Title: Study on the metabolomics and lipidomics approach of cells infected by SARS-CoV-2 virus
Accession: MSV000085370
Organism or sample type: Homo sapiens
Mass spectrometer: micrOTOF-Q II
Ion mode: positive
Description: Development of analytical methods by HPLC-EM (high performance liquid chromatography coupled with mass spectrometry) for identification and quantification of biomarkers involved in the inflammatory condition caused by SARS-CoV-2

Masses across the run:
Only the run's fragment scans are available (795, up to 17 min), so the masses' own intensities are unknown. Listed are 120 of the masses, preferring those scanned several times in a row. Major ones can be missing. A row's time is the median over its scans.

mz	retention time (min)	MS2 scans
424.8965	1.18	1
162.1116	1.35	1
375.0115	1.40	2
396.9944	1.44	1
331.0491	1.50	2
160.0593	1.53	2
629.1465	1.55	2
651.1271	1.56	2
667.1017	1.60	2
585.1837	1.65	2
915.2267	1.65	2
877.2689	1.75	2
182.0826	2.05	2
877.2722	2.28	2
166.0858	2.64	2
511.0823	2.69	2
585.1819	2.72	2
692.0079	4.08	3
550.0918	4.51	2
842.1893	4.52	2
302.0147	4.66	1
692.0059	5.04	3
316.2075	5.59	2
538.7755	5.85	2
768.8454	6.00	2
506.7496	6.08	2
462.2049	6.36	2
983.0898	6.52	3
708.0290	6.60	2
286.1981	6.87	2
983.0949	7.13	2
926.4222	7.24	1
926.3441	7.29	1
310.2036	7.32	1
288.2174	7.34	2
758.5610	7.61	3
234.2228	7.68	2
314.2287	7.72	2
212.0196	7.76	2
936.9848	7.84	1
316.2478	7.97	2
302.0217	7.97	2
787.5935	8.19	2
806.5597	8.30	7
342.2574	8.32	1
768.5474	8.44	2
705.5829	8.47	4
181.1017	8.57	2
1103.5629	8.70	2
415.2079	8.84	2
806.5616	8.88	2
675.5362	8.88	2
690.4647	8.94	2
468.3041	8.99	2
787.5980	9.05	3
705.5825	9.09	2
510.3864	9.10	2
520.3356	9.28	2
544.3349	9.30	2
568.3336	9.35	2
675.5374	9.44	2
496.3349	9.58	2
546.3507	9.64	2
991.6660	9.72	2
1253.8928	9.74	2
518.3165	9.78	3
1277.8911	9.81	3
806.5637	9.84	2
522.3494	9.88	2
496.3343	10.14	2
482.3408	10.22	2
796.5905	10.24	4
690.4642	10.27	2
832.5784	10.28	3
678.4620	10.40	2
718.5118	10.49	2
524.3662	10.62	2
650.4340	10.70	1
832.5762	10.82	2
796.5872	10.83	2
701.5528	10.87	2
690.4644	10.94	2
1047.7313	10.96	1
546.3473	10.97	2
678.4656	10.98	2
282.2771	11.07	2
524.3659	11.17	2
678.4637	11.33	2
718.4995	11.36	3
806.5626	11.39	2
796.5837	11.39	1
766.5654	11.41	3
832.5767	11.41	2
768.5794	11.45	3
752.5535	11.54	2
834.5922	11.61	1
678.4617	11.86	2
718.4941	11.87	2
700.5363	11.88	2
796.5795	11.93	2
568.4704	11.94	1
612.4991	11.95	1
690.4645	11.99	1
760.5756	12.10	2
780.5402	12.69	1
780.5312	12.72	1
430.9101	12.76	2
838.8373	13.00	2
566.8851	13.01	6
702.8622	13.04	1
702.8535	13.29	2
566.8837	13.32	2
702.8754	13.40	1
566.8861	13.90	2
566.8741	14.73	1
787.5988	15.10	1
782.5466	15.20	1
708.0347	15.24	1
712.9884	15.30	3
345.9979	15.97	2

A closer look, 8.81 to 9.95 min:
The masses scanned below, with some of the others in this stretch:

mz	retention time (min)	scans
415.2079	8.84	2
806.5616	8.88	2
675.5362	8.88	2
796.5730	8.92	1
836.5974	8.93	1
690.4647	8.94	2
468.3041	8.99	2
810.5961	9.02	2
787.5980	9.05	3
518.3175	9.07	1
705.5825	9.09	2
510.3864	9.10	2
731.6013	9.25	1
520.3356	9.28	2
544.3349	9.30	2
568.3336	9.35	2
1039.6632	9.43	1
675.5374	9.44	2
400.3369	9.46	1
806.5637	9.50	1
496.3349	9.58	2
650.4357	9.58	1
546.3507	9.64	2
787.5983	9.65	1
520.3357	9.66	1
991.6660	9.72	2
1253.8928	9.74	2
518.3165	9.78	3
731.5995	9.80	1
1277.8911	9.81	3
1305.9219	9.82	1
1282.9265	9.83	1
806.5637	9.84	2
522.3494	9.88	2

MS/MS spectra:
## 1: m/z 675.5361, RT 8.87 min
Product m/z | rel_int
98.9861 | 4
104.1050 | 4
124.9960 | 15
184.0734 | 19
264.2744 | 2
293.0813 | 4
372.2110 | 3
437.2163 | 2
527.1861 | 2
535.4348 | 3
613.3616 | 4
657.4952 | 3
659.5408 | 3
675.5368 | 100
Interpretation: sphingomyelin; SM 32:1;O2; C37H75N2O6P; [M+H]+.

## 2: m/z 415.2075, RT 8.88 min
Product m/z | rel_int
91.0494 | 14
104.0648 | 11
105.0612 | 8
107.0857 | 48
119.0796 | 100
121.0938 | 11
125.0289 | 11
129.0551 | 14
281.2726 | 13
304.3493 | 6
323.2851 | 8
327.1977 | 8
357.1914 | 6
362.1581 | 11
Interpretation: Ion formula probably C24H31O6+. Some main peaks are unassigned, so the spectrum may be mixed.

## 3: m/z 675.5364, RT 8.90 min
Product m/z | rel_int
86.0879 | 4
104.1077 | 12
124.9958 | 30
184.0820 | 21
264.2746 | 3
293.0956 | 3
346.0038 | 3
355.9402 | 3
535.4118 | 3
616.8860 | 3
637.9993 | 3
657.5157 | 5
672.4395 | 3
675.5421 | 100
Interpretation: Ion formula probably C37H76N2O6P+.

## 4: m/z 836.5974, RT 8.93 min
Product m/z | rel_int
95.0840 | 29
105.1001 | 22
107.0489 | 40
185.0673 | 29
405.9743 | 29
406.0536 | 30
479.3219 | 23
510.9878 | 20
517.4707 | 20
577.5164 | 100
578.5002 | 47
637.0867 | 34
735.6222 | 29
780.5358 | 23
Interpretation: Losses from the precursor: C4H8 to 780.5358. Low-mass fragments fit 107.0489 C7H7O+.

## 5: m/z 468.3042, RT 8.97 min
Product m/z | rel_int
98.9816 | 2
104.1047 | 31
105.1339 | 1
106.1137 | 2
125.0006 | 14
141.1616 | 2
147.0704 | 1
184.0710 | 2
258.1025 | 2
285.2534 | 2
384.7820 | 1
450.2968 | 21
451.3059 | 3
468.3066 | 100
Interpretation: Ion formula probably C22H47NO7P+. A better scan would help confirm this.

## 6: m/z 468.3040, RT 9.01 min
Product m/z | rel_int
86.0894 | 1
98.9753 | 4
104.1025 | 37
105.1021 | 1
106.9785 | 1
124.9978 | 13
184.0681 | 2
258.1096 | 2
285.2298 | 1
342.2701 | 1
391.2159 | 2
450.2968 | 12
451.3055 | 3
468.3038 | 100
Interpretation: Ion formula probably C22H47NO7P+. A better scan would help confirm this.

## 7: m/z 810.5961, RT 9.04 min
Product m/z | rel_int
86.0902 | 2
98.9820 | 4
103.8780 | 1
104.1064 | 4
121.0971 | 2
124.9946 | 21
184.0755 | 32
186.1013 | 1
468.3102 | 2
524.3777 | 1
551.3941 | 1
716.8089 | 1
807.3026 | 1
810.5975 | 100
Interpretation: [M+H]+ of PC 38:4, C46H84NO8P. (p = 0.96).
Assigned peaks:
  104.1064 = C5H14NO+
  184.0755 = C12H10NO+
  810.5975 = precursor

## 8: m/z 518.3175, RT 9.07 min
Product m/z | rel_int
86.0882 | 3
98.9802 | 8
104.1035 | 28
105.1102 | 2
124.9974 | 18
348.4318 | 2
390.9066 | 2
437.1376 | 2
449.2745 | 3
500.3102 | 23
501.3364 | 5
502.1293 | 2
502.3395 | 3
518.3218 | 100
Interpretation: Ion formula probably C24H50NNaO7P+.

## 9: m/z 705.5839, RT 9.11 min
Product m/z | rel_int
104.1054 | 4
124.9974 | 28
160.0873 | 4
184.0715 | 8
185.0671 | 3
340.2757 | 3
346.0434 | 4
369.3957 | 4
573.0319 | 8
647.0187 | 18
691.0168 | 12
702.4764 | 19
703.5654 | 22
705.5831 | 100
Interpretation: Ion C39H82N2O6P+, likely [M+H]+ of C39H81N2O6P; structure open.

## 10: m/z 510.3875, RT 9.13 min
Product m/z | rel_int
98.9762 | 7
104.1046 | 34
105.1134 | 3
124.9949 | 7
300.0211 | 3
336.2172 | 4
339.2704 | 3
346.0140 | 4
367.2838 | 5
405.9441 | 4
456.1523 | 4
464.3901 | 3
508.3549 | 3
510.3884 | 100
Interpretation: Ion C26H57NO6P+, likely [M+H]+ of C26H56NO6P; structure open.

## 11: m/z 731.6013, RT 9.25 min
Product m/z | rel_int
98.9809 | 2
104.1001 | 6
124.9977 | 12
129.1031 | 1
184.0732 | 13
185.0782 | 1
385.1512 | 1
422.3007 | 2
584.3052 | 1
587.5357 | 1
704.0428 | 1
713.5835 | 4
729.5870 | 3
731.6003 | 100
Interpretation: Fragments are those of a sphingomyelin. Mass fits SM 36:1;O2, C41H83N2O6P, as [M+H]+.
Assigned peaks:
  124.9977 = C4HN2O3+
  184.0732 = C5H15NO4P+
  422.3007 = C21H45NO5P+
  731.6003 = precursor

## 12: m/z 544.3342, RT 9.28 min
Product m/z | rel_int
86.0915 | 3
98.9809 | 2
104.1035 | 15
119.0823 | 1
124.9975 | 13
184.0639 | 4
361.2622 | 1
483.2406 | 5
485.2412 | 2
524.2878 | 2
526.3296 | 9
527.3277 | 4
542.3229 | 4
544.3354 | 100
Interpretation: Ion formula probably C28H51NO7P+.

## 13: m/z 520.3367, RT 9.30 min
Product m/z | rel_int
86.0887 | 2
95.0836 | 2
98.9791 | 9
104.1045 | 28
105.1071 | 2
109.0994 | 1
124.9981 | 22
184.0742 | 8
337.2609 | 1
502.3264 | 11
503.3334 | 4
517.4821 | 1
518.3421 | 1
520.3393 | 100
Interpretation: Ion formula C26H51NO7P+; adduct and structure open. (p = 0.96). Likely class: Glycerophospholipids.
Assigned peaks:
  124.9981 = C2H6O4P+
  502.3264 = C26H49NO6P+ (H2O lost)
  520.3393 = precursor

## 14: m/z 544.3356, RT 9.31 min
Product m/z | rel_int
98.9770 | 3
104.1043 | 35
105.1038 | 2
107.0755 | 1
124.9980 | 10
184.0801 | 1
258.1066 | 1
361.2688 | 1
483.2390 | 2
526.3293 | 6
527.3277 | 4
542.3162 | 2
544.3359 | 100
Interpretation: Ion formula C28H51NO7P+; adduct and structure open. A better scan would help confirm this.

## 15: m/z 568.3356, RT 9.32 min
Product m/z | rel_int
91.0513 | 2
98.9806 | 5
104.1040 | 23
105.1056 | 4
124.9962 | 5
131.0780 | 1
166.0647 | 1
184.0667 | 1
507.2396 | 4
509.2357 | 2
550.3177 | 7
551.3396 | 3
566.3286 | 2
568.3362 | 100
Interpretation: Ion formula C30H51NO7P+; adduct and structure open.

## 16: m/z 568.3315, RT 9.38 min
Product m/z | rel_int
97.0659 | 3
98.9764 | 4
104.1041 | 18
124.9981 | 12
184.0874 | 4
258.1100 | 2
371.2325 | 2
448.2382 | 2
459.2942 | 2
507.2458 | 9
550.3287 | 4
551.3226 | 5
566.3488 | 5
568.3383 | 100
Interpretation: Ion formula probably C30H51NO7P+. A better scan would help confirm this.

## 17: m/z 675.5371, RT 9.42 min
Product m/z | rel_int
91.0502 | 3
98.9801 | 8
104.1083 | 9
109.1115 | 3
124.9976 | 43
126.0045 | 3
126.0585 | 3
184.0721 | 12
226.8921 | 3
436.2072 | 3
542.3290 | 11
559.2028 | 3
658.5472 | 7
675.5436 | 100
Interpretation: Likely the lipid SM 32:1;O2 (C37H75N2O6P, [M+H]+). (p = 0.75).
Assigned peaks:
  91.0502 = C2H7N2O2+
  124.9976 = C4HN2O3+
  184.0721 = C5H15NO4P+
  675.5436 = precursor

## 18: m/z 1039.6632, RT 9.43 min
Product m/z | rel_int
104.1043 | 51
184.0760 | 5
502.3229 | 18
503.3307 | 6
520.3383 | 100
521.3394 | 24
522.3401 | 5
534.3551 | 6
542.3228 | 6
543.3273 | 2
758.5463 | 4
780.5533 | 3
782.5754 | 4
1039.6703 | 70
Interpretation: Ion formula probably C52H101N2O14P2+. This ion alone may not settle the call. Some main peaks are unassigned, so the spectrum may be mixed.

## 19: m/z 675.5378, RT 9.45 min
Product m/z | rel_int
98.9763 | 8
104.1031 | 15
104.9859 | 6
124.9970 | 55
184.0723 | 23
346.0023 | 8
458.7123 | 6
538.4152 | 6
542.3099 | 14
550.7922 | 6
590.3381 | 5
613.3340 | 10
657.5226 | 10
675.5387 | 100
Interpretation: Ion C37H76N2O6P+, likely [M+H]+ of C37H75N2O6P; structure open.

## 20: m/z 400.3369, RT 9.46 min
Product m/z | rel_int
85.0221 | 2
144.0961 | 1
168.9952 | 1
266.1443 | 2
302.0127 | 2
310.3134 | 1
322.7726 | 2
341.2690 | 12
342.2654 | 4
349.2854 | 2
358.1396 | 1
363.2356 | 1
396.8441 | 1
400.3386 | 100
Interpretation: Ion formula probably C23H46NO4+.

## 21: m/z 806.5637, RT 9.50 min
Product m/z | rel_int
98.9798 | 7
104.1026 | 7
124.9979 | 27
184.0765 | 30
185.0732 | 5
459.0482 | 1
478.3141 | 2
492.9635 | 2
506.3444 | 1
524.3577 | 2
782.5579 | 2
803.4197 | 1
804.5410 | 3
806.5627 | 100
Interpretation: Ion formula C46H81NO8P+; adduct and structure open. A better scan would help confirm this.

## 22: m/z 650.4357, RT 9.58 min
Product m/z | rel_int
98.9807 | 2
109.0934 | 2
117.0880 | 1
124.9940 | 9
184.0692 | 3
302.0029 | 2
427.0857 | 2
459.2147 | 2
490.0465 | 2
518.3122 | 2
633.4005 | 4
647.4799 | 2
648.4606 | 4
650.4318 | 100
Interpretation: Ion formula probably C33H65NO9P+. A better scan would help confirm this.

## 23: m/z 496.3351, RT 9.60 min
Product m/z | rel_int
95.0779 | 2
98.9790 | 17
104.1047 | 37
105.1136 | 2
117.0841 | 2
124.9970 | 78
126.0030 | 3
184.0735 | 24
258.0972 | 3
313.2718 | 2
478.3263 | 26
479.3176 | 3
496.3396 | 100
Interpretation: Ion formula C24H51NO7P+; adduct and structure open.

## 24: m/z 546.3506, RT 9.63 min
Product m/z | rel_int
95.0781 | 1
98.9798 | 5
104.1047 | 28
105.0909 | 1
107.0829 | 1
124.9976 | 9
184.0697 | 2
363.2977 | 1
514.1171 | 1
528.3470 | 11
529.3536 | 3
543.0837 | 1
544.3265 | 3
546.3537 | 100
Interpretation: Ion formula C28H53NO7P+; adduct and structure open.

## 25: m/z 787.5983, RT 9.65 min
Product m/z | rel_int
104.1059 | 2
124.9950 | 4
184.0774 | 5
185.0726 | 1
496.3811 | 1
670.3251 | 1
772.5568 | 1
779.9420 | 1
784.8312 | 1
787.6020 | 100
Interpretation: Ion formula C44H85NO8P+; adduct and structure open. What was isolated is the M+1 isotope of that ion.

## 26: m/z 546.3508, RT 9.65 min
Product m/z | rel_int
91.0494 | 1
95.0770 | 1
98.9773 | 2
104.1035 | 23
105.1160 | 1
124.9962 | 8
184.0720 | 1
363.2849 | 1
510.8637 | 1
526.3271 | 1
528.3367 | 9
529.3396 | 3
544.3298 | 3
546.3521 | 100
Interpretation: Ion formula C28H53NO7P+; adduct and structure open.

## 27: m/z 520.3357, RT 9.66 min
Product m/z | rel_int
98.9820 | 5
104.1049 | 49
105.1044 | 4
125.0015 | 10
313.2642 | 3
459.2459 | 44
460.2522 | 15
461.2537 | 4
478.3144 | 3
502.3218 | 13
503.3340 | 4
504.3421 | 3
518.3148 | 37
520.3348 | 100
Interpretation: Ion formula probably C26H51NO7P+. Some main peaks are unassigned, so the spectrum may be mixed.

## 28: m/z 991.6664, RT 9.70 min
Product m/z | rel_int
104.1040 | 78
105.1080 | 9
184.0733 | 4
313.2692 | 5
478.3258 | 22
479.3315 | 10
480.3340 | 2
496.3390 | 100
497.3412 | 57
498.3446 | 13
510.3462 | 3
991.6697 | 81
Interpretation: Ion formula probably C48H101N2O14P2+. (p = 0.82)

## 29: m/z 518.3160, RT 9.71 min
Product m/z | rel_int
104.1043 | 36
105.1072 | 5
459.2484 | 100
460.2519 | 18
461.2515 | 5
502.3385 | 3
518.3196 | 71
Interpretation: A weak lead: LPC 16:0, C24H50NO7P, [M+Na]+. A better scan would help confirm this. (p = 0.54).
Assigned peaks:
  459.2484 = C21H41NaO7P+ (C3H9N lost)
  518.3196 = precursor

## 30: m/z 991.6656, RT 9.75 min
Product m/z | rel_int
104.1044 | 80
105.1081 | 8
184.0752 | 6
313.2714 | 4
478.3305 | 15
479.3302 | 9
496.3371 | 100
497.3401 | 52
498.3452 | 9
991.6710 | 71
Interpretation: Elutes with scan 29, and together they fit one molecule, C24H50NO7P, as [M+Na]+ there and [2M+H]+ here. That would make the ion C48H101N2O14P2+.
Assigned peaks:
  184.0752 = C12H10NO+
  991.6710 = precursor

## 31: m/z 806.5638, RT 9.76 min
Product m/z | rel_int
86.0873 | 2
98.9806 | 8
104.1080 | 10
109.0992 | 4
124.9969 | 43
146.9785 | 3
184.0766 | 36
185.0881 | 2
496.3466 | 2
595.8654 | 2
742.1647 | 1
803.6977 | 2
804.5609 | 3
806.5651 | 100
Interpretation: Ion formula C46H81NO8P+; adduct and structure open. A better scan would help confirm this.

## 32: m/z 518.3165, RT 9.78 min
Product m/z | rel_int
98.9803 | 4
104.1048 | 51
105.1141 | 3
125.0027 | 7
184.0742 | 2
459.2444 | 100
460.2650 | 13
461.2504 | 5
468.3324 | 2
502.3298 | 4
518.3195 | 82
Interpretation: Likely the lipid LPC 16:0 (C24H50NO7P, [M+Na]+). A better scan would help confirm this. (p = 0.71).
Assigned peaks:
  459.2444 = C21H41NaO7P+ (C3H9N lost)
  518.3195 = precursor

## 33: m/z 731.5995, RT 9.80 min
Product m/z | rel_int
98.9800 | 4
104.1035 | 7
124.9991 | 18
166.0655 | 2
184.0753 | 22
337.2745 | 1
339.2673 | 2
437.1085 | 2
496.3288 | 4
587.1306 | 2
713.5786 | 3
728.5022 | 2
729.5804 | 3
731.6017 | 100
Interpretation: Ion formula C41H84N2O6P+; adduct and structure open. (p = 1.00).
Assigned peaks:
  124.9991 = C2H6O4P+
  184.0753 = C12H10NO+
  339.2673 = C24H35O+
  731.6017 = precursor

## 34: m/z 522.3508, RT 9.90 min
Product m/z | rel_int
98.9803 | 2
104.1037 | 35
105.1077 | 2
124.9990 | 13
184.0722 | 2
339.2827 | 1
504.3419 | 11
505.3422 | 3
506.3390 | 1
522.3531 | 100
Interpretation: Ion formula C26H53NO7P+; adduct and structure open.

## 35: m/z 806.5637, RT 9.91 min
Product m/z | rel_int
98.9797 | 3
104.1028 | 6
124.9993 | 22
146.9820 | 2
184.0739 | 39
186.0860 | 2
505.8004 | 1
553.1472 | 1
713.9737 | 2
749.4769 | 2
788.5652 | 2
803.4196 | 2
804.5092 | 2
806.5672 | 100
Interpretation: A weak lead: PC 38:6, C46H80NO8P, [M+H]+. A better scan would help confirm this. (p = 0.69).
Assigned peaks:
  124.9993 = C2H6O4P+
  806.5672 = precursor

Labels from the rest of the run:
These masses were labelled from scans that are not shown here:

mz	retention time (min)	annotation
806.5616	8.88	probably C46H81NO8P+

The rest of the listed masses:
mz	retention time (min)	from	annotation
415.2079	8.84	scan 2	tentatively C24H31O6+ (the spectrum may be mixed)
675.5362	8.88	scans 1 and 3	SM 32:1;O2, C37H75N2O6P [M+H]+
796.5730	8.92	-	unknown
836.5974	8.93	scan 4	unknown
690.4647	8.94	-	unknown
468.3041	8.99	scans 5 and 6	tentatively C22H47NO7P+
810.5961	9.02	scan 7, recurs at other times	PC 38:4, C46H84NO8P [M+H]+ (perhaps background, or a peak's tail)
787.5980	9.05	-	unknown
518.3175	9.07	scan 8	tentatively C24H50NNaO7P+
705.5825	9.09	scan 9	probably C39H81N2O6P [M+H]+
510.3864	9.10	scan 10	probably C26H56NO6P [M+H]+
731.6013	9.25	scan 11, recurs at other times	SM 36:1;O2, C41H83N2O6P [M+H]+ (perhaps background, or a peak's tail)
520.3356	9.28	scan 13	C26H51NO7P+
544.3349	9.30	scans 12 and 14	tentatively C28H51NO7P+
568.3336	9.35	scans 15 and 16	probably C30H51NO7P+
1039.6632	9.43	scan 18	tentatively C52H101N2O14P2+ (the spectrum may be mixed)
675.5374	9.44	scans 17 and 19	likely SM 32:1;O2, C37H75N2O6P [M+H]+
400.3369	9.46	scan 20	tentatively C23H46NO4+
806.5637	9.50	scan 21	probably C46H81NO8P+
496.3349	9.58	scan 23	probably C24H51NO7P+
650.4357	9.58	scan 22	tentatively C33H65NO9P+
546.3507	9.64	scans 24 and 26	probably C28H53NO7P+
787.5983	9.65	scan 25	perhaps an isotope peak of C44H85NO8P+
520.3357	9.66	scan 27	tentatively C26H51NO7P+ (the spectrum may be mixed)
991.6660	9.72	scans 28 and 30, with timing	probably [2M+H]+ of the molecule that gives 518.3165 (likely LPC 16:0)
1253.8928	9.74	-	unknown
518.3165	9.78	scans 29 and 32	likely LPC 16:0, C24H50NO7P [M+Na]+
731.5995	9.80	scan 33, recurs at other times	C41H84N2O6P+ (perhaps background, or a peak's tail)
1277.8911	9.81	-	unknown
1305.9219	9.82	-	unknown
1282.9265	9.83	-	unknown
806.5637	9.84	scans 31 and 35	tentatively PC 38:6, C46H80NO8P [M+H]+
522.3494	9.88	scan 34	probably C26H53NO7P+

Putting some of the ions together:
- At 9.78 min, 2 masses probably come from one molecule, likely LPC 16:0 (C24H50NO7P): 518.3165 [M+Na]+ and 991.6660 [2M+H]+.